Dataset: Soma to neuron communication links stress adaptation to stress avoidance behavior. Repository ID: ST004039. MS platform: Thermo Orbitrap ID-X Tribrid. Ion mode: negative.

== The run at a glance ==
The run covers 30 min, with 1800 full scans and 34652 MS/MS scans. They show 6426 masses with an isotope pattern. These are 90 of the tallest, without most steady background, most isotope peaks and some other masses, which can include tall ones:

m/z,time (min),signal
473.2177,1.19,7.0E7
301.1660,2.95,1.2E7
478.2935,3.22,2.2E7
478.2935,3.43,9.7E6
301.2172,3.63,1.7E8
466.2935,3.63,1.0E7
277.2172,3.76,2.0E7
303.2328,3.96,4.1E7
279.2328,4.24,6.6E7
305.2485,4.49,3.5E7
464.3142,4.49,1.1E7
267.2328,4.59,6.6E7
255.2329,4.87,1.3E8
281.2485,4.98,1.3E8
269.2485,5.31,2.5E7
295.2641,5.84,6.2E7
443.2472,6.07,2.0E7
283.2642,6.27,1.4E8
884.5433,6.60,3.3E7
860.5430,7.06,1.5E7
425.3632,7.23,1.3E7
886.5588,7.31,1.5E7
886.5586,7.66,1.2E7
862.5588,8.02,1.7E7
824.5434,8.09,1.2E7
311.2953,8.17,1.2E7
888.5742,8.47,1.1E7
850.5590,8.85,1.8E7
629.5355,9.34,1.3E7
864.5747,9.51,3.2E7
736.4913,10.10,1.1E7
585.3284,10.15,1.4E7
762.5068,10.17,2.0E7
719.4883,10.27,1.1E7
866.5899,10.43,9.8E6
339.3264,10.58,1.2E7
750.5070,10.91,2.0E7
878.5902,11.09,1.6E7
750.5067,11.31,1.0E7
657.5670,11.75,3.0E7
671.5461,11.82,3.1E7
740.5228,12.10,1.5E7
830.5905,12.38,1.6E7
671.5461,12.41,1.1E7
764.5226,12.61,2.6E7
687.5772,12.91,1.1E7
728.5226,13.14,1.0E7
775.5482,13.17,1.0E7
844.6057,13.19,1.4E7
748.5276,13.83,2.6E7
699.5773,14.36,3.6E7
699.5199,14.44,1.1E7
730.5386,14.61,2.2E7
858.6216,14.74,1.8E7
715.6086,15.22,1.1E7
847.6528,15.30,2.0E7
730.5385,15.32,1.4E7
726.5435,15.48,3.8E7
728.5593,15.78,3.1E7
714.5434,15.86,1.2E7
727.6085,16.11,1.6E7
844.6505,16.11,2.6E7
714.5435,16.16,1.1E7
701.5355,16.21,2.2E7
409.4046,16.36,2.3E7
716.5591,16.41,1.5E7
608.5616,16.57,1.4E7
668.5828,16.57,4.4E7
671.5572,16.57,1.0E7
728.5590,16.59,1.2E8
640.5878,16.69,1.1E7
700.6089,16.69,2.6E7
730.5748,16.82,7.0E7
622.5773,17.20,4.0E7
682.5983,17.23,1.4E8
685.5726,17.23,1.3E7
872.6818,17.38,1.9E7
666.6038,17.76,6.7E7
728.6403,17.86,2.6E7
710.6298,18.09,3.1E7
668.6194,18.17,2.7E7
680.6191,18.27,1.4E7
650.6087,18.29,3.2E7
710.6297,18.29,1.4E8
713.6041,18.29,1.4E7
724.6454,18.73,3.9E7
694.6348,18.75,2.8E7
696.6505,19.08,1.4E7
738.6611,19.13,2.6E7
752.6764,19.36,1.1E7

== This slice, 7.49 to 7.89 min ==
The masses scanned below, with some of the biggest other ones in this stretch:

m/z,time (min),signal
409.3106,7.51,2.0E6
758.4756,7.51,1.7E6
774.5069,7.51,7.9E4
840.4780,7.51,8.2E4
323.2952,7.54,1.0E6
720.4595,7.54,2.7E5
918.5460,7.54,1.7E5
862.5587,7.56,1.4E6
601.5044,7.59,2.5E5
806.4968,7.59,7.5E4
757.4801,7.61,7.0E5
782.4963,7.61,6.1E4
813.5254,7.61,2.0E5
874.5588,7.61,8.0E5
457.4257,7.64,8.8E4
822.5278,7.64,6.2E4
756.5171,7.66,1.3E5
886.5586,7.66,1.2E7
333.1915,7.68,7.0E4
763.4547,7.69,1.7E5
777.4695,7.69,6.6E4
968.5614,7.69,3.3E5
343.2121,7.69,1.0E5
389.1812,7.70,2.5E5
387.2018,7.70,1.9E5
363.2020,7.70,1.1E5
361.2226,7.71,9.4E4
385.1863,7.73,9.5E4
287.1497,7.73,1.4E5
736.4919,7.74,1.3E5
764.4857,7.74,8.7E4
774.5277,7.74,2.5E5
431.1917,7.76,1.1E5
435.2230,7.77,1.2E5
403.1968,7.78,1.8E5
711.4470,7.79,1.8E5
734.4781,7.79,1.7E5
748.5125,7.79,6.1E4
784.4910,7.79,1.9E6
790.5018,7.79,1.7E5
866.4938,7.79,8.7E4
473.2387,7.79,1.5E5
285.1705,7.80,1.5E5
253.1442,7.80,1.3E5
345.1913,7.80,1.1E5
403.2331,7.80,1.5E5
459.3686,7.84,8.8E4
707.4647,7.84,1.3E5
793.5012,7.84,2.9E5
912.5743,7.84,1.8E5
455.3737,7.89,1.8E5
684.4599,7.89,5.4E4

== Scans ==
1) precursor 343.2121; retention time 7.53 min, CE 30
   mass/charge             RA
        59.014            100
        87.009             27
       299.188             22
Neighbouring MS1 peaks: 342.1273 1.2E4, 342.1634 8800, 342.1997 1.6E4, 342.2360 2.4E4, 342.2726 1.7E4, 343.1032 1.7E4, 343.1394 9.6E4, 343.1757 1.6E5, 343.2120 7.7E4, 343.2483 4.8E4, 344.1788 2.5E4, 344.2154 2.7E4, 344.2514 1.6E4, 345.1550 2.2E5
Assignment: Composition C18H31O6-; not identified further.
Peak formulas, by exact mass:
- 59.014 C2H3O2-
- 87.009 C3H3O3-

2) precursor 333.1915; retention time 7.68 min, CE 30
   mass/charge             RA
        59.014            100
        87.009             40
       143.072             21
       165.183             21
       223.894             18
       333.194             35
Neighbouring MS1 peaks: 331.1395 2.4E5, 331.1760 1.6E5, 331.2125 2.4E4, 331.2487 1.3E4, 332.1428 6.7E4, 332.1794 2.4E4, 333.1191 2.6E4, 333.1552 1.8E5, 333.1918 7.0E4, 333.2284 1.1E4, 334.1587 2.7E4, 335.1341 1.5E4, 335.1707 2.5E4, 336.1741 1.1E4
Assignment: Composition C16H29O7-; not identified further.
Peak formulas, by exact mass:
- 59.014 C2H3O2-
- 87.009 C3H3O3-
- 143.072 C7H11O3- (C9H18O4 lost)
- 333.194 C16H29O7- precursor

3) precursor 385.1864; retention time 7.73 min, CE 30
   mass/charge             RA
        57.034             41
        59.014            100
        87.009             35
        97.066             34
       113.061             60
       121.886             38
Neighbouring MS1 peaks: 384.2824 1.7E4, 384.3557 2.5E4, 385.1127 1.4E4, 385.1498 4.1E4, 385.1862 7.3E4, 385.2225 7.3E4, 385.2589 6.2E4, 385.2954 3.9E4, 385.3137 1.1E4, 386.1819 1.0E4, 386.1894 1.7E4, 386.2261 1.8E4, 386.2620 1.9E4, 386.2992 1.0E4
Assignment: Composition C19H29O8-; not identified further.
Peak formulas, by exact mass:
- 57.034 C3H5O-
- 59.014 C2H3O2-
- 87.009 C3H3O3-
- 97.066 C6H9O-
- 113.061 C6H9O2-

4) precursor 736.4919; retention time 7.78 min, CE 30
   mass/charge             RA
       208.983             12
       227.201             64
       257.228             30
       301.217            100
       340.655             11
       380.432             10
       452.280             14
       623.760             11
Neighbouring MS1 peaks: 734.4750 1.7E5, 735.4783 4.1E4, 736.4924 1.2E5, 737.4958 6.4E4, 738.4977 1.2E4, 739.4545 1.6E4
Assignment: Ion C41H71NO8P-, likely [M-H]- of C41H72NO8P; structure open. Class: Glycerophospholipids.
Chance of each structure for C41H72NO8P [M-H]-:
- CCC=CCC=CCC=CCC=CCC=CCCCC(=O)OCC(COP(=O)(O)OCCN(C)C)OC(=O)CCCCCCCCCCCCC (0.15)
- CCC=CCC=CCC=CCC=CCC=CCCCC(=O)OC(COC(=O)CCCCCCCCCCCCC)COP(=O)(O)OCCN(C)C (0.14)
- not listed (0.71)
Peak formulas, by exact mass:
- 227.201 C14H27O2-
- 257.228 C19H29-
- 301.217 C20H29O2-

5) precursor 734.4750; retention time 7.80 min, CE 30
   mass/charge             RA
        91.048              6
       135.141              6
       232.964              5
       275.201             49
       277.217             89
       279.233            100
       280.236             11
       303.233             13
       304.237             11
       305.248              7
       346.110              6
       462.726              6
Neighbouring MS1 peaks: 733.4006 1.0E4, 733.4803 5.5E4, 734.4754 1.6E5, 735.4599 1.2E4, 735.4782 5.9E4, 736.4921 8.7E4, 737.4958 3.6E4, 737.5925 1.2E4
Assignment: Ion C41H69NO8P-, likely [M-H]- of C41H70NO8P; structure open. Class: Glycerophospholipids.
Peak formulas, by exact mass:
- 275.201 C18H27O2-
- 277.217 C18H29O2-
- 279.233 C18H31O2-
- 303.233 C20H31O2-
- 305.248 C20H33O2-

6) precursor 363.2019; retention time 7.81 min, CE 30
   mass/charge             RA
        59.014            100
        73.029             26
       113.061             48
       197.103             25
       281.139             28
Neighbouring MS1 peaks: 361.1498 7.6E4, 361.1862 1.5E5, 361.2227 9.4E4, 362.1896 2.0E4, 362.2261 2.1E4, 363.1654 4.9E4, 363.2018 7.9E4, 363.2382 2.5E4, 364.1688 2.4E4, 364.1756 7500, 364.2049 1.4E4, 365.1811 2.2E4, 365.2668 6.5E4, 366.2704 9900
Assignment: Composition C17H31O8-; not identified further.
Peak formulas, by exact mass:
- 59.014 C2H3O2-
- 73.029 C3H5O2-
- 113.061 C6H9O2-
- 197.103 C7H17O6- (C10H14O2 lost)
- 281.139 C15H21O5-

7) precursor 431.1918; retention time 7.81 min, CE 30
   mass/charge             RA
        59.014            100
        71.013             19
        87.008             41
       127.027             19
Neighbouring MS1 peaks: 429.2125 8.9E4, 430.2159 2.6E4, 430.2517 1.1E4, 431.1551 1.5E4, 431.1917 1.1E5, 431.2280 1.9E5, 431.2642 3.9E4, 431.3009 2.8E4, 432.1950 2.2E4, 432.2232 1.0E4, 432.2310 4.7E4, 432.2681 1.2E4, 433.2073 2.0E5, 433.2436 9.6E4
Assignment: Composition C20H31O10-; not identified further.
Peak formulas, by exact mass:
- 59.014 C2H3O2-
- 71.013 C3H3O2-
- 87.008 C3H3O3-

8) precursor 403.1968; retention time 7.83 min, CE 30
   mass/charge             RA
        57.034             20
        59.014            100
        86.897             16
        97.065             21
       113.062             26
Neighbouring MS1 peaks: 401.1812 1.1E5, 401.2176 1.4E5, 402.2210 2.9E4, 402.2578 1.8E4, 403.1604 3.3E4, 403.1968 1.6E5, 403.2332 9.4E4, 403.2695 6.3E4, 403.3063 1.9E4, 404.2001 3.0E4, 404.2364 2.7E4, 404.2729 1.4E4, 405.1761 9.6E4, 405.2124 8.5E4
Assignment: Composition C19H31O9-; not identified further.
Peak formulas, by exact mass:
- 57.034 C3H5O-
- 59.014 C2H3O2-
- 97.065 C6H9O-
- 113.062 C6H9O2-

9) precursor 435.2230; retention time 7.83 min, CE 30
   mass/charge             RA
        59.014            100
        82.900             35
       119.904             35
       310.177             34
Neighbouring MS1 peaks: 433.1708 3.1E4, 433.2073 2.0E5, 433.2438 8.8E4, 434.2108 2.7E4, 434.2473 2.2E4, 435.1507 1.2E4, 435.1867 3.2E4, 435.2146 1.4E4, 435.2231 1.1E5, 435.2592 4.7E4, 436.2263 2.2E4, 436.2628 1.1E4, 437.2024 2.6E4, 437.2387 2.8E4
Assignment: Ion formula probably C20H35O10-.

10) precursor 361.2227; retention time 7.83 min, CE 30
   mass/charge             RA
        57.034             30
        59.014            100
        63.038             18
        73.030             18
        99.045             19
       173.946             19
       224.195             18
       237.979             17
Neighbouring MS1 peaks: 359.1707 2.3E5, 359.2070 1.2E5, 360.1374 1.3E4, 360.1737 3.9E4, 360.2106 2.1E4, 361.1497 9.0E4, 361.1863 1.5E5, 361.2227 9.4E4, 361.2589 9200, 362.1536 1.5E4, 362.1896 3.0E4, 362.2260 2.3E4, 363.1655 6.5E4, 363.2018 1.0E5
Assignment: Composition C18H33O7-; not identified further.
Peak formulas, by exact mass:
- 57.034 C3H5O-
- 59.014 C2H3O2-
- 73.030 C3H5O2-
- 99.045 C5H7O2-

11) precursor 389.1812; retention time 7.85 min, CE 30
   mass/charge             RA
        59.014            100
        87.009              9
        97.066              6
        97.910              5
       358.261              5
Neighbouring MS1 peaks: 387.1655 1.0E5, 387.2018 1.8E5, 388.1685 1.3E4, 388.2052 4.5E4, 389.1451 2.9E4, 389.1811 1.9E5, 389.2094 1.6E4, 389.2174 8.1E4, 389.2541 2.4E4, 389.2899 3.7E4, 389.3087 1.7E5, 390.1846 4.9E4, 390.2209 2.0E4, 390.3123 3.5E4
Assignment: Composition C18H29O9-; not identified further.
Peak formulas, by exact mass:
- 59.014 C2H3O2-
- 87.009 C3H3O3-
- 97.066 C6H9O-

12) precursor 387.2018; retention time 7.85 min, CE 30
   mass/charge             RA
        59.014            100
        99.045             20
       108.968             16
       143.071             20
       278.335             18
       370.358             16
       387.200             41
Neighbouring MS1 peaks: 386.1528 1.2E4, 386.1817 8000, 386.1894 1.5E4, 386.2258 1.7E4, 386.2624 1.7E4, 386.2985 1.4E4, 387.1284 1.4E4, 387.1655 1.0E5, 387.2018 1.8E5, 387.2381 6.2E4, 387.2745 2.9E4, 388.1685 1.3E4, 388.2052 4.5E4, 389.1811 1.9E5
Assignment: Composition C19H31O8-; not identified further.
Peak formulas, by exact mass:
- 59.014 C2H3O2-
- 99.045 C5H7O2-
- 143.071 C7H11O3-
- 387.200 C19H31O8- precursor

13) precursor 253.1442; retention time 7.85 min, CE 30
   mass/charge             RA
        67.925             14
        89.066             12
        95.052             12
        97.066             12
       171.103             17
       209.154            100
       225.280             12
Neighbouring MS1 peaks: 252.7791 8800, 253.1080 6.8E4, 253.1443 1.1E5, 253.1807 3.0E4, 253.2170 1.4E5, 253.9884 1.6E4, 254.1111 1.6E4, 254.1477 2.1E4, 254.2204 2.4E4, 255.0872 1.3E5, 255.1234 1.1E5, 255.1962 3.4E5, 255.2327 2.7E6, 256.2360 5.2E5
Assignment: Composition C14H21O4-; not identified further.
Peak formulas, by exact mass:
- 97.066 C6H9O- (C8H12O3 lost)
- 171.103 C9H15O3- (C5H6O lost)
- 209.154 C13H21O2- (CO2 lost)

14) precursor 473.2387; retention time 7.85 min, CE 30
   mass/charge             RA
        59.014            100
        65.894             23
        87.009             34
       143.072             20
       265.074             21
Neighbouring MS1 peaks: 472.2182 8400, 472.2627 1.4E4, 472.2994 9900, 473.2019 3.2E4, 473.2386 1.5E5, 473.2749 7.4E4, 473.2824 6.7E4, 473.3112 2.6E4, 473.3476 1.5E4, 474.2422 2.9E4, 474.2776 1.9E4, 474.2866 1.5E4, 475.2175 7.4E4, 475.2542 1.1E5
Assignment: Ion formula probably C23H37O10-. This ion alone may not settle the call. The spectrum may be mixed.
Peak formulas, by exact mass:
- 59.014 C2H3O2-
- 87.009 C3H3O3-

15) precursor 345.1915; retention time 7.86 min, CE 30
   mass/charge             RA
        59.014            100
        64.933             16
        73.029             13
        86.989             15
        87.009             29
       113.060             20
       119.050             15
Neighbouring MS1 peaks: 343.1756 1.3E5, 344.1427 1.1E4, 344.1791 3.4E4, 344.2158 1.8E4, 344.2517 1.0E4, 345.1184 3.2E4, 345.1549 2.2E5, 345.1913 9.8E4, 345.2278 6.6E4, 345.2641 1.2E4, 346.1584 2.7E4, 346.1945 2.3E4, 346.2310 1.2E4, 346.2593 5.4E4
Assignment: Composition C17H29O7-; not identified further.
Peak formulas, by exact mass:
- 59.014 C2H3O2-
- 73.029 C3H5O2-
- 87.009 C3H3O3-
- 113.060 C6H9O2-
- 119.050 C8H7O-

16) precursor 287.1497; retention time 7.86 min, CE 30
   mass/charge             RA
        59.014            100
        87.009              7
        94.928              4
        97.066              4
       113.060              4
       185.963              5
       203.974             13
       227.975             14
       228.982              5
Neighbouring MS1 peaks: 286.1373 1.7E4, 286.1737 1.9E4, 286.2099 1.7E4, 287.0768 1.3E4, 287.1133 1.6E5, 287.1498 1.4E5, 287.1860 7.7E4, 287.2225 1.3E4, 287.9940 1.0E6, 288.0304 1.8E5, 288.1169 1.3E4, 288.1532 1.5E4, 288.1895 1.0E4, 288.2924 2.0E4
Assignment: Ion formula probably C14H23O6-. The spectrum may be mixed.
Peak formulas, by exact mass:
- 59.014 C2H3O2-
- 87.009 C3H3O3-
- 97.066 C6H9O- (C8H14O5 lost)
- 113.060 C6H9O2- (C8H14O4 lost)

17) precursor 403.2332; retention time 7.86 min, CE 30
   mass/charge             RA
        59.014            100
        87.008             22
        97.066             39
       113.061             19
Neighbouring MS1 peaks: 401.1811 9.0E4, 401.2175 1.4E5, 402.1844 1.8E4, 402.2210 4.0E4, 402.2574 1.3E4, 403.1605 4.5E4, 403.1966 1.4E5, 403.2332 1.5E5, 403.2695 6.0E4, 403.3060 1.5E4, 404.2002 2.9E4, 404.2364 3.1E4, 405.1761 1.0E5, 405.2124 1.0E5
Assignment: Composition C20H35O8-; not identified further.
Peak formulas, by exact mass:
- 59.014 C2H3O2-
- 87.008 C3H3O3-
- 97.066 C6H9O-
- 113.061 C6H9O2-

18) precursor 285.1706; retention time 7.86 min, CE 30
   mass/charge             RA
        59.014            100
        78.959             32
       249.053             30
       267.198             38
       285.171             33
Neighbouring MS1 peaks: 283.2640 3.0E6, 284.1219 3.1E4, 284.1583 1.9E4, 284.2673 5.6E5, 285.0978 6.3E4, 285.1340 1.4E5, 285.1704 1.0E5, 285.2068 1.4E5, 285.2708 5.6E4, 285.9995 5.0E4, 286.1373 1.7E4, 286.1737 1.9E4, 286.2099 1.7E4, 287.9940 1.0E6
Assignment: Ion formula probably C15H25O5-. This scan alone may not settle the call. The spectrum may be mixed.
Peak formulas, by exact mass:
- 59.014 C2H3O2-
- 285.171 C15H25O5- precursor

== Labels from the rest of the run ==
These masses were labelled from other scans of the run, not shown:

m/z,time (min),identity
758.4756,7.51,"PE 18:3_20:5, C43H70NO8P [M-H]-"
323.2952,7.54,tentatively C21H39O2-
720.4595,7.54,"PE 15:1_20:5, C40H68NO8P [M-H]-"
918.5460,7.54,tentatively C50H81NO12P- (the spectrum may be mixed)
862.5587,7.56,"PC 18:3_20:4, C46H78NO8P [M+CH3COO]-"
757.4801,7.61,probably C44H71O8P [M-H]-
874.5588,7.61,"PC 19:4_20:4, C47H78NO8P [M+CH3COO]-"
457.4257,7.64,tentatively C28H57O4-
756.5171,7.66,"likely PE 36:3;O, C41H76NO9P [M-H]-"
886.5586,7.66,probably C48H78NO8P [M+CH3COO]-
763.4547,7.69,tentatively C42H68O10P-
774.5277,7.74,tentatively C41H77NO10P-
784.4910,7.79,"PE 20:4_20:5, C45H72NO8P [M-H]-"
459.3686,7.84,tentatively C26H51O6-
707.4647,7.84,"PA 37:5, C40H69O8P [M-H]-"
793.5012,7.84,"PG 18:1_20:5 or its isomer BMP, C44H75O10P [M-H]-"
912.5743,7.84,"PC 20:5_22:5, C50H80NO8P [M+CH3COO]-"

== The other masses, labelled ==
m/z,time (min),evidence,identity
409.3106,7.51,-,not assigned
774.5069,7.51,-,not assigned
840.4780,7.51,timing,probably [M-H+CH3COONa]- of the molecule that gives 758.4756 (PE 18:3_20:5)
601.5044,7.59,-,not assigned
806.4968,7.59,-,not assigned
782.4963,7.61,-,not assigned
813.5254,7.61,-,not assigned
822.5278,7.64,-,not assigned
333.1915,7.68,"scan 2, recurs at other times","C16H29O7- (perhaps background, or a peak's tail)"
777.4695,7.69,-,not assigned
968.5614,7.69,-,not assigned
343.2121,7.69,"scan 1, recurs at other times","C18H31O6- (perhaps background, or a peak's tail)"
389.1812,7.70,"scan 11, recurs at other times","C18H29O9- (perhaps background, or a peak's tail)"
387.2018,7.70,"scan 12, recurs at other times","C19H31O8- (perhaps background, or a peak's tail)"
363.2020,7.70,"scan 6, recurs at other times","C17H31O8- (perhaps background, or a peak's tail)"
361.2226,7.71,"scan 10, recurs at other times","C18H33O7- (perhaps background, or a peak's tail)"
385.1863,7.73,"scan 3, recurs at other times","C19H29O8- (perhaps background, or a peak's tail)"
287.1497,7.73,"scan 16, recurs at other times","tentatively C14H23O6- (the spectrum may be mixed) (perhaps background, or a peak's tail)"
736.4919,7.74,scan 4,probably C41H72NO8P [M-H]-
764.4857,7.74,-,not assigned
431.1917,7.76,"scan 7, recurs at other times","C20H31O10- (perhaps background, or a peak's tail)"
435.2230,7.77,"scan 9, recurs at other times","tentatively C20H35O10- (perhaps background, or a peak's tail)"
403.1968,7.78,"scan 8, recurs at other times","C19H31O9- (perhaps background, or a peak's tail)"
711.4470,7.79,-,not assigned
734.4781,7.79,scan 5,probably C41H70NO8P [M-H]-
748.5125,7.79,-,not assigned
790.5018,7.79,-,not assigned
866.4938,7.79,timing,probably [M-H+CH3COONa]- of the molecule that gives 784.4910 (PE 20:4_20:5)
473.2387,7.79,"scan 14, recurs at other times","tentatively C23H37O10- (the spectrum may be mixed) (perhaps background, or a peak's tail)"
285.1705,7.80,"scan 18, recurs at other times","tentatively C15H25O5- (the spectrum may be mixed) (perhaps background, or a peak's tail)"
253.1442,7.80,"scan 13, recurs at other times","C14H21O4- (perhaps background, or a peak's tail)"
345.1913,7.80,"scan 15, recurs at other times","C17H29O7- (perhaps background, or a peak's tail)"
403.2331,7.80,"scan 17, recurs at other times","C20H35O8- (perhaps background, or a peak's tail)"
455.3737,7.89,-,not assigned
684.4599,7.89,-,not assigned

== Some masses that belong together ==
- At 7.51 min, 2 masses probably come from one molecule, PE 18:3_20:5 (C43H70NO8P): 758.4756 [M-H]- and 840.4780 [M-H+CH3COONa]-.
- At 7.79 min, 2 masses probably come from one molecule, PE 20:4_20:5 (C45H72NO8P): 784.4910 [M-H]- and 866.4938 [M-H+CH3COONa]-.